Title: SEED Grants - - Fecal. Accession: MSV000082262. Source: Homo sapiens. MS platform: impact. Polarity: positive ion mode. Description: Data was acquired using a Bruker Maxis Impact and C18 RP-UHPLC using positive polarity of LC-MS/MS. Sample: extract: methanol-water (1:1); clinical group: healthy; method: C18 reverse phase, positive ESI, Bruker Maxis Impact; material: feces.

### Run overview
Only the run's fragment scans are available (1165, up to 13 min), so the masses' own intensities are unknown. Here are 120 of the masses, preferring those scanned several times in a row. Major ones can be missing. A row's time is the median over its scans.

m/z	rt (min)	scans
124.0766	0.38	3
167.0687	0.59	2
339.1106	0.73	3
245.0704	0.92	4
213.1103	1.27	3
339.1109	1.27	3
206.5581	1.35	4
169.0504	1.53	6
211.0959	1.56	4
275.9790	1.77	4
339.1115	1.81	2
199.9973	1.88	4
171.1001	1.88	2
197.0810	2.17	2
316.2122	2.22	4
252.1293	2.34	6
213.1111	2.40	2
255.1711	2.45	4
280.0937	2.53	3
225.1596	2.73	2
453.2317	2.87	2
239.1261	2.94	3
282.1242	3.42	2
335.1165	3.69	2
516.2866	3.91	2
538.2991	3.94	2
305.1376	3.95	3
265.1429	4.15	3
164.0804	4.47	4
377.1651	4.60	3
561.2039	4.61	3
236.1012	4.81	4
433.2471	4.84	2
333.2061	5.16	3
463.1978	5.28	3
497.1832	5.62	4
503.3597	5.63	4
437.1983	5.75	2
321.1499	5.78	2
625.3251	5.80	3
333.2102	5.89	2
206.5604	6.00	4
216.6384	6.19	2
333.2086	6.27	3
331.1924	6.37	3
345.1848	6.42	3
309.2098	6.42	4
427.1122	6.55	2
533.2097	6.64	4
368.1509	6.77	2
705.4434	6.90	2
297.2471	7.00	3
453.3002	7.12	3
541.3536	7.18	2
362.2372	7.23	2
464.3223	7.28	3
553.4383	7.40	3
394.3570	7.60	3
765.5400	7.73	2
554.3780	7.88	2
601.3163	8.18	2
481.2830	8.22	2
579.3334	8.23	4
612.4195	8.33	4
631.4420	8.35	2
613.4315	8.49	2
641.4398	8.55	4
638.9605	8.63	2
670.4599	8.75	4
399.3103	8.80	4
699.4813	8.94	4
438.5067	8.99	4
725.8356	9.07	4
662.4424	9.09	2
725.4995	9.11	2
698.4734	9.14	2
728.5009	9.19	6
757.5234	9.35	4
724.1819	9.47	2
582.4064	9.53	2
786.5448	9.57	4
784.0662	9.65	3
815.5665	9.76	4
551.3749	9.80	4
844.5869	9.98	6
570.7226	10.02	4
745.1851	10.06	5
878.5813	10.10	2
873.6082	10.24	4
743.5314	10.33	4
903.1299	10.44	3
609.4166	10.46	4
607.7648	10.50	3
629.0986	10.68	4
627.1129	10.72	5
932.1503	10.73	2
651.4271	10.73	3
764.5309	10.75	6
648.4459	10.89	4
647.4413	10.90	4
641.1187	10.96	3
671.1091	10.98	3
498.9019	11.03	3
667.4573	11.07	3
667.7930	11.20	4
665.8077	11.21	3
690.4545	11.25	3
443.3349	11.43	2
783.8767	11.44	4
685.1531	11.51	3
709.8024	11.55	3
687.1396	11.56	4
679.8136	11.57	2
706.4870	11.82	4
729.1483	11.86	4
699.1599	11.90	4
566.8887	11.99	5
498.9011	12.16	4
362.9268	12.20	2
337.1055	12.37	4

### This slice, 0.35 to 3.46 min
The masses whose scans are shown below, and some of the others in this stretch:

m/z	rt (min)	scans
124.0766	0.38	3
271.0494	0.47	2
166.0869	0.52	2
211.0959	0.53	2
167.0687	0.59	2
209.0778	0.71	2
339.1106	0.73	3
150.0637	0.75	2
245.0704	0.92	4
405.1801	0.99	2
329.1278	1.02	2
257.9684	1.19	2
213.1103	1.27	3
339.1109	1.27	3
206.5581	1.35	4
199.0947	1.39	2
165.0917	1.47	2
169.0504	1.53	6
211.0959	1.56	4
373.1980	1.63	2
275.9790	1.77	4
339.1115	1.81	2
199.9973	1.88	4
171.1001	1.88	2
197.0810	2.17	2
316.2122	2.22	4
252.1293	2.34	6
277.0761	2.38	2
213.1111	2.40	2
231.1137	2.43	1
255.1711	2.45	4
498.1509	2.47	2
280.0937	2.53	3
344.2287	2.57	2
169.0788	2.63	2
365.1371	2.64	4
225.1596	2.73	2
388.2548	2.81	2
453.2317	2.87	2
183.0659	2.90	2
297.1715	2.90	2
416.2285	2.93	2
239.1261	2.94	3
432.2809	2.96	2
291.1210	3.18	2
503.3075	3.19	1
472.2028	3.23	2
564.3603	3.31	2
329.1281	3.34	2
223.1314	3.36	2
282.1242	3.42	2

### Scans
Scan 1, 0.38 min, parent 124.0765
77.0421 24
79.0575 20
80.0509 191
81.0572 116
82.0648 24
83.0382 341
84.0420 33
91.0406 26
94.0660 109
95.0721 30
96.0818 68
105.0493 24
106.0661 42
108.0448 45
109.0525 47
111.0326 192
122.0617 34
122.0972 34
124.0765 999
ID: Ion C7H10NO+, likely [M+H]+ of C7H9NO; structure open.
Assigned peaks:
  80.0509 C5H6N+ (C2H4O lost)
  82.0648 C5H8N+ (C2H2O lost)
  94.0660 C6H8N+ (CH2O lost)
  96.0818 C6H10N+ (CO lost)
  106.0661 C7H8N+ (H2O lost)
  108.0448 C6H6NO+ (CH4 lost)
  124.0765 C7H10NO+ (precursor)

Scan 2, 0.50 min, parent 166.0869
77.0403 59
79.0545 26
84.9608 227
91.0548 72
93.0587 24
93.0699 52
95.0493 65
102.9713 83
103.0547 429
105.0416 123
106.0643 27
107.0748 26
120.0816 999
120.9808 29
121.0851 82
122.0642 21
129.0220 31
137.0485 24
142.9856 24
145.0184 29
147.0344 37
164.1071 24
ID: Tentative: Phenylalanine (C9H11NO2, [M+H]+), NC(Cc1ccccc1)C(=O)O, or a close isomer.
Assigned peaks:
  79.0545 C6H7+ (C3H5NO2 lost)
  91.0548 C7H7+ (C2H5NO2 lost)
  93.0699 C7H9+ (C2H3NO2 lost)
  95.0493 C6H7O+ (C3H5NO lost)
  103.0547 C8H7+ (CH5NO2 lost)
  120.0816 C8H10N+ (CH2O2 lost)

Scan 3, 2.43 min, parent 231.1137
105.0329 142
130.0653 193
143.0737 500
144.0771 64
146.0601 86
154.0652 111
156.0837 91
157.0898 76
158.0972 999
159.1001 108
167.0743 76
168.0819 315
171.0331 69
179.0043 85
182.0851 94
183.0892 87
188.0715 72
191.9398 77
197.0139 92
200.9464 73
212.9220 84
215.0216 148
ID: C13H14N2O2, [M+H]+: Tetrahydroharman-3-carboxylic acid or an isomer (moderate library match). c1cccc2c3c([nH]c12)C(C)NC(C(=O)O)C3.
Assigned peaks:
  130.0653 C9H8N+
  146.0601 C9H8NO+ (C4H7NO lost)
  154.0652 C11H8N+ (C2H7NO2 lost)
  158.0972 C11H12N+ (C2H3NO2 lost)
  168.0819 C12H10N+ (CH5NO2 lost)
  188.0715 C11H10NO2+ (C2H5N lost)

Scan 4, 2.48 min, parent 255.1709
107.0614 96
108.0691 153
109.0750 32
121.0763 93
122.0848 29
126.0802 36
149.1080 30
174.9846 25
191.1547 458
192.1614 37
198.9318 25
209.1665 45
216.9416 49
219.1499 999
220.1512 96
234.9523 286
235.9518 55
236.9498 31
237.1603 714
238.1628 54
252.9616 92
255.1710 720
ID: Ion C13H23N2O3+, likely [M+H]+ of C13H22N2O3; structure open. Likely class: Hydroxy acids and derivatives.
Assigned peaks:
  107.0614 C6H7N2+
  121.0763 C7H9N2+
  191.1547 C12H19N2+ (CH2O2 + H2O lost)
  209.1665 C12H21N2O+ (CH2O2 lost)
  219.1499 C13H19N2O+ (2 H2O lost)
  237.1603 C13H21N2O2+ (H2O lost)
  255.1710 C13H23N2O3+ (precursor)

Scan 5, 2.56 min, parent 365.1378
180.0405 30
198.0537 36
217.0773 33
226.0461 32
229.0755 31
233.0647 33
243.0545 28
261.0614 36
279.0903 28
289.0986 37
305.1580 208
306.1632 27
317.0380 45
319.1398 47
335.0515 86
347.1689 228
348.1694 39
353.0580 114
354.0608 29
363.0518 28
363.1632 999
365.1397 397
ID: Ion formula C20H22NaO5+; adduct and structure open. This ion alone may not settle the call. Some main peaks are unassigned, so the spectrum may be mixed.

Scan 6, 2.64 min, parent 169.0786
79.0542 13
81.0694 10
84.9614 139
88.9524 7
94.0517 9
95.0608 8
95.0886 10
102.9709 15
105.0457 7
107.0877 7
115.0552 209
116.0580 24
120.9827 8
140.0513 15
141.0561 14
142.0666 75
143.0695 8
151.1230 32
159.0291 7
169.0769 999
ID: Ion C11H9N2+, likely [M+H]+ of C11H8N2; structure open.
Candidates for C11H8N2 [M+H]+, with the chance of each:
  Norharman, c1ccc2c(c1)[nH]c1cnccc12, p=0.22
  Carboline, c1ccc2c(c1)[nH]c1ncccc12, p=0.11
  5-Carboline, c1ccc2c(c1)[nH]c1ccncc12, p=0.03
  something else, p=0.64
Assigned peaks:
  115.0552 C9H7+ (C2H2N2 lost)
  140.0513 C10H6N+ (CH3N lost)
  142.0666 C10H8N+ (HCN lost)
  169.0769 C11H9N2+ (precursor)

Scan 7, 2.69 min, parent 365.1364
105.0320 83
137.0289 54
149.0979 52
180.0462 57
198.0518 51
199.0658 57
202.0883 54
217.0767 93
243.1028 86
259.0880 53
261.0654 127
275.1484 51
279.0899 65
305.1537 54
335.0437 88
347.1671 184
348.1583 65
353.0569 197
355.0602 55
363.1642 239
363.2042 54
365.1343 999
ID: Ion formula C20H22NaO5+; adduct and structure open. This ion alone may not settle the call.

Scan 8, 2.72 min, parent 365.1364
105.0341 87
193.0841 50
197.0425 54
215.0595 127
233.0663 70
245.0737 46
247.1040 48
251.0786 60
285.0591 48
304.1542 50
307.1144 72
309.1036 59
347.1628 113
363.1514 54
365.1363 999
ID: Ion formula C20H22NaO5+; adduct and structure open. This ion alone may not settle the call.

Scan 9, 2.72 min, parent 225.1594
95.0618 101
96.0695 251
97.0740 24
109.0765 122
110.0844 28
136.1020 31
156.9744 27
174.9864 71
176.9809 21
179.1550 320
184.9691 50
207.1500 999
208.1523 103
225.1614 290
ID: [M+H]+ of C12H20N2O2; best candidate, uncertain: 8-(1-methylimidazol-2-yl)octanoic acid, Cn1ccnc1CCCCCCCC(=O)O.
Candidates for C12H20N2O2 [M+H]+, with the chance of each:
  8-(1-methylimidazol-2-yl)octanoic acid, Cn1ccnc1CCCCCCCC(=O)O, p=0.50
  something else, p=0.50
Assigned peaks:
  95.0618 C5H7N2+
  109.0765 C6H9N2+
  179.1550 C11H19N2+ (CH2O2 lost)
  207.1500 C12H19N2O+ (H2O lost)
  225.1614 C12H21N2O2+ (precursor)

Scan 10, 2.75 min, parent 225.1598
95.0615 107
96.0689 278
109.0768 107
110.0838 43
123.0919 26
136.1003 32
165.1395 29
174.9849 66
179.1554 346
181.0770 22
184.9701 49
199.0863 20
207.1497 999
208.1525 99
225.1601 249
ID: Ion C12H21N2O2+, likely [M+H]+ of C12H20N2O2; structure open. Likely class: Fatty Acyls.
Candidates for C12H20N2O2 [M+H]+, with the chance of each:
  8-(1-methylimidazol-2-yl)octanoic acid, Cn1ccnc1CCCCCCCC(=O)O, p=0.50
  something else, p=0.50
Assigned peaks:
  95.0615 C5H7N2+
  109.0768 C6H9N2+
  179.1554 C11H19N2+ (CH2O2 lost)
  207.1497 C12H19N2O+ (H2O lost)
  225.1601 C12H21N2O2+ (precursor)

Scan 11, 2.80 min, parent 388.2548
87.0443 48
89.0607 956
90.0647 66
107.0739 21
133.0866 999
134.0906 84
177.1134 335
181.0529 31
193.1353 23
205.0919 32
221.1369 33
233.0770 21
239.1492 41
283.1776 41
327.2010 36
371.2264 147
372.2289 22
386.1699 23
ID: [M+NH4]+ of C16H34O9, probably Octaethylene glycol, OCCOCCOCCOCCOCCOCCOCCOCCO.
Candidates for C16H34O9 [M+NH4]+, with the chance of each:
  Octaethylene glycol, OCCOCCOCCOCCOCCOCCOCCOCCO, p=0.88
  something else, p=0.12
Assigned peaks:
  87.0443 C4H7O2+
  89.0607 C4H9O2+
  133.0866 C6H13O3+
  177.1134 C8H17O4+
  239.1492 C10H23O6+
  283.1776 C12H27O7+
  371.2264 C16H35O9+ (NH3 lost)

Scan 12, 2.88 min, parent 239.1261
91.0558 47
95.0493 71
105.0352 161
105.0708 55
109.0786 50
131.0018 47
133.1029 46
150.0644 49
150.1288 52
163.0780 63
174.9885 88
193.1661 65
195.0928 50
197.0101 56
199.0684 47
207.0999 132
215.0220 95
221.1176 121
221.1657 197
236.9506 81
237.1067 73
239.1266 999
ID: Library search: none. Formula: undetermined. Mass differences fit H2O to 221.1176, CH4O to 207.0999.

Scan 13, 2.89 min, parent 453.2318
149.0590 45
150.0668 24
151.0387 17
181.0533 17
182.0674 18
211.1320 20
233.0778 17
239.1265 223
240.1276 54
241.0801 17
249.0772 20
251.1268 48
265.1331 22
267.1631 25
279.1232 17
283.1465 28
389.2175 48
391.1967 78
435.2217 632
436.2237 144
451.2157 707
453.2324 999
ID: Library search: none. Tentative formulas, best first: C25H30FN4O3+, score 0.15. Mass differences fit H2O to 435.2217.

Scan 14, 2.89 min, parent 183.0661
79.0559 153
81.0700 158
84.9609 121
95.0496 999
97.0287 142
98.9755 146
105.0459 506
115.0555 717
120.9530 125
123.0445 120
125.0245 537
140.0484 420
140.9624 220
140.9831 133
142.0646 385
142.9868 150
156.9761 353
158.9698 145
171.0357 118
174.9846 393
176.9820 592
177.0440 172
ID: Ion C9H11O4+, likely [M+H]+ of C9H10O4; structure open.

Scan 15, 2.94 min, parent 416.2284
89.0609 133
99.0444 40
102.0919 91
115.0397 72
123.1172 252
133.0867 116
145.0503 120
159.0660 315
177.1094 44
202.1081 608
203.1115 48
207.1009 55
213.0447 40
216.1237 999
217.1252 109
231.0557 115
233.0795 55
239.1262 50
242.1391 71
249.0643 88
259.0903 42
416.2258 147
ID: Ion C20H34NO8+, likely [M+H]+ of C20H33NO8; structure open.
Assigned peaks:
  89.0609 C4H9O2+
  99.0444 C5H7O2+
  102.0919 C5H12NO+
  115.0397 C5H7O3+
  123.1172 C9H15+
  133.0867 C6H13O3+
  145.0503 C6H9O4+
  159.0660 C7H11O4+
  202.1081 C9H16NO4+
  207.1009 C12H15O3+
  216.1237 C10H18NO4+
  239.1262 C13H19O4+
  242.1391 C12H20NO4+
  416.2258 C20H34NO8+ (precursor)

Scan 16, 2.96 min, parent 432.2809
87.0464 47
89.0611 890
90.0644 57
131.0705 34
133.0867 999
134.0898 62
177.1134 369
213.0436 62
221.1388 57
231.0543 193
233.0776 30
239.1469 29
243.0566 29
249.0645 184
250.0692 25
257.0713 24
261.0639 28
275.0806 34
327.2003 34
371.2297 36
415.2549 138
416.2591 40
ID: [M+NH4]+ of C18H38O10, probably Nonaethylene glycol, OCCOCCOCCOCCOCCOCCOCCOCCOCCO. Likely class: Organooxygen compounds.
Candidates for C18H38O10 [M+NH4]+, with the chance of each:
  Nonaethylene glycol, OCCOCCOCCOCCOCCOCCOCCOCCOCCO, p=0.85
  something else, p=0.15
Assigned peaks:
  89.0611 C4H9O2+
  133.0867 C6H13O3+
  177.1134 C8H17O4+
  221.1388 C10H21O5+
  415.2549 C18H39O10+ (NH3 lost)

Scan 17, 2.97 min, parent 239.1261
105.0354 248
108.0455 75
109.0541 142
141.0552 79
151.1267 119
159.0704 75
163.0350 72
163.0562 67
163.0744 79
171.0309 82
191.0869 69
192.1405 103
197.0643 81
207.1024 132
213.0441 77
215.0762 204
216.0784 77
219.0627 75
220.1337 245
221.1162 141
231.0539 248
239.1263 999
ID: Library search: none. Formula: undetermined. Mass differences fit H2O to 221.1162.

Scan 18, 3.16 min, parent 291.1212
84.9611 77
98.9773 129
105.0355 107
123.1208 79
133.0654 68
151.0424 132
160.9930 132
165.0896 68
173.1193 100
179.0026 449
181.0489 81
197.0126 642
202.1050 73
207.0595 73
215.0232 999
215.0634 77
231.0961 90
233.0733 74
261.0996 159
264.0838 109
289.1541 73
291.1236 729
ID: Best ion formula, uncertain: C14H20NaO5+. A better scan would help confirm this. Some main peaks are unassigned, so the spectrum may be mixed.

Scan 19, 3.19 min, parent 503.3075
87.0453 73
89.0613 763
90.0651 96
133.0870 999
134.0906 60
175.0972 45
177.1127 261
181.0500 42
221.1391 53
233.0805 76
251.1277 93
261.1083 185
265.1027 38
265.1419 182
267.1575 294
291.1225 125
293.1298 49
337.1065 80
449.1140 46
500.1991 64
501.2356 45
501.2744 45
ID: C22H46O12, [M+H]+: undecaethylene glycol or an isomer (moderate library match). C(CO)OCCOCCOCCOCCOCCOCCOCCOCCOCCOCCO.
Assigned peaks:
  87.0453 C4H7O2+
  89.0613 C4H9O2+
  133.0870 C6H13O3+
  175.0972 C8H15O4+
  177.1127 C8H17O4+
  221.1391 C10H21O5+

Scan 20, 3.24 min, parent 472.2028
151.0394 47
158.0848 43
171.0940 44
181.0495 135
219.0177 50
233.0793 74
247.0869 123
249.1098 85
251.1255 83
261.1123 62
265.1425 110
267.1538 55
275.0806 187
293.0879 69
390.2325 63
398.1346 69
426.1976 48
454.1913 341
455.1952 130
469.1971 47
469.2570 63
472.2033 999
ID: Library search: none. Formula: undetermined. Mass differences fit H2O to 454.1913, CH2O2 to 426.1976.

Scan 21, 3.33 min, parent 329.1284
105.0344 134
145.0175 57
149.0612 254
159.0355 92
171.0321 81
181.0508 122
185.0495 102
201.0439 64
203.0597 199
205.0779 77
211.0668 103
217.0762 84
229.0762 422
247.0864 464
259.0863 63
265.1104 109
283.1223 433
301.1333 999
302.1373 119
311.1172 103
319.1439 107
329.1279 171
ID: Likely metal adduct ion. A better scan would help confirm this.

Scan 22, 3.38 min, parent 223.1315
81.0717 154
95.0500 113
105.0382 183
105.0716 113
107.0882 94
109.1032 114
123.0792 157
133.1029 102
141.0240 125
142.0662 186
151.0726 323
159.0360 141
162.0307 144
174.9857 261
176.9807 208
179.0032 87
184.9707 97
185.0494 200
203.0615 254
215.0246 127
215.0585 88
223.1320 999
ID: Best ion formula, uncertain: C11H20NaO3+.

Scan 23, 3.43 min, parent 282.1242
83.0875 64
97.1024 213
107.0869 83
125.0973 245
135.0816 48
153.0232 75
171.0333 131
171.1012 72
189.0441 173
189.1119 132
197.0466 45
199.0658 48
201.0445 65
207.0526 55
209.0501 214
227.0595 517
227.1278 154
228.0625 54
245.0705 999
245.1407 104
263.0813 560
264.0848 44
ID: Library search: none. Formula: undetermined. Small ions: 107.0869 C8H11+, 97.1024 C7H13+, 83.0875 C6H11+.

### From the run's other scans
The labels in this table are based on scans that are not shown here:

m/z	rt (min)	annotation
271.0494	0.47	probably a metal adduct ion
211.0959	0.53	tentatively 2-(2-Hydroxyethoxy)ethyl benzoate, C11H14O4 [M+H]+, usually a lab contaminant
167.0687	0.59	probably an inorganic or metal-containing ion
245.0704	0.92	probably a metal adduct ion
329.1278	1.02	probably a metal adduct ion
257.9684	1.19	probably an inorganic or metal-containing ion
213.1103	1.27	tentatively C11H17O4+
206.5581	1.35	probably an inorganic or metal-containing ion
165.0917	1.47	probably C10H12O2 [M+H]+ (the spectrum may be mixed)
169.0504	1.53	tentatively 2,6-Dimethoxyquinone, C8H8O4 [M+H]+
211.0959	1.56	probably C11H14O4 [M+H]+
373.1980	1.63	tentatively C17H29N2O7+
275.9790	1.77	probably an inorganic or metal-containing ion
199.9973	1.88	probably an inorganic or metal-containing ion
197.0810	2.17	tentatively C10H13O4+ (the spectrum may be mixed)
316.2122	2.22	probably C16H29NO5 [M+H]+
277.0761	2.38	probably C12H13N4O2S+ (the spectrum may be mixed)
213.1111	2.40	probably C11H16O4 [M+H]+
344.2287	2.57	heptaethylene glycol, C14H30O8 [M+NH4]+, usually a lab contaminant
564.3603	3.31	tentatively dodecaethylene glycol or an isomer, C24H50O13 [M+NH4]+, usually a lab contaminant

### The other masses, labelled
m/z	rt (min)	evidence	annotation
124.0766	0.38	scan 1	probably C7H9NO [M+H]+
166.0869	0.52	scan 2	tentatively Phenylalanine or an isomer, C9H11NO2 [M+H]+
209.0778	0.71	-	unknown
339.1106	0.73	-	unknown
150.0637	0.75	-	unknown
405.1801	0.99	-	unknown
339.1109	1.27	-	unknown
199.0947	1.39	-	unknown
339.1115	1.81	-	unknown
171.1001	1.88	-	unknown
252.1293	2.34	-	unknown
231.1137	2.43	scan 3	tentatively Tetrahydroharman-3-carboxylic acid or an isomer, C13H14N2O2 [M+H]+
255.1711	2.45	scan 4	probably C13H22N2O3 [M+H]+
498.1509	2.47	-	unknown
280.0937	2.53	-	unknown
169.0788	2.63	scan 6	probably C11H8N2 [M+H]+
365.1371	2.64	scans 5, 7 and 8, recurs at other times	probably C20H22NaO5+ (the spectrum may be mixed) (perhaps background, or a peak's tail)
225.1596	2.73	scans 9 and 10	tentatively 8-(1-methylimidazol-2-yl)octanoic acid, C12H20N2O2 [M+H]+
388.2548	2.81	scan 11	likely Octaethylene glycol, C16H34O9 [M+NH4]+, usually a lab contaminant
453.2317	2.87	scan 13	unknown
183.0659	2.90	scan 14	probably C9H10O4 [M+H]+
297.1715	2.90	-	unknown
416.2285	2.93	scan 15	probably C20H33NO8 [M+H]+
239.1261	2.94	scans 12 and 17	unknown
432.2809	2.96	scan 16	likely Nonaethylene glycol, C18H38O10 [M+NH4]+, usually a lab contaminant
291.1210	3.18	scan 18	tentatively C14H20NaO5+ (the spectrum may be mixed)
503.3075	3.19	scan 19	tentatively undecaethylene glycol or an isomer, C22H46O12 [M+H]+, usually a lab contaminant
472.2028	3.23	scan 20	unknown
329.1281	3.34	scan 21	probably a metal adduct ion
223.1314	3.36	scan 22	tentatively C11H20NaO3+
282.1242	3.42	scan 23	unknown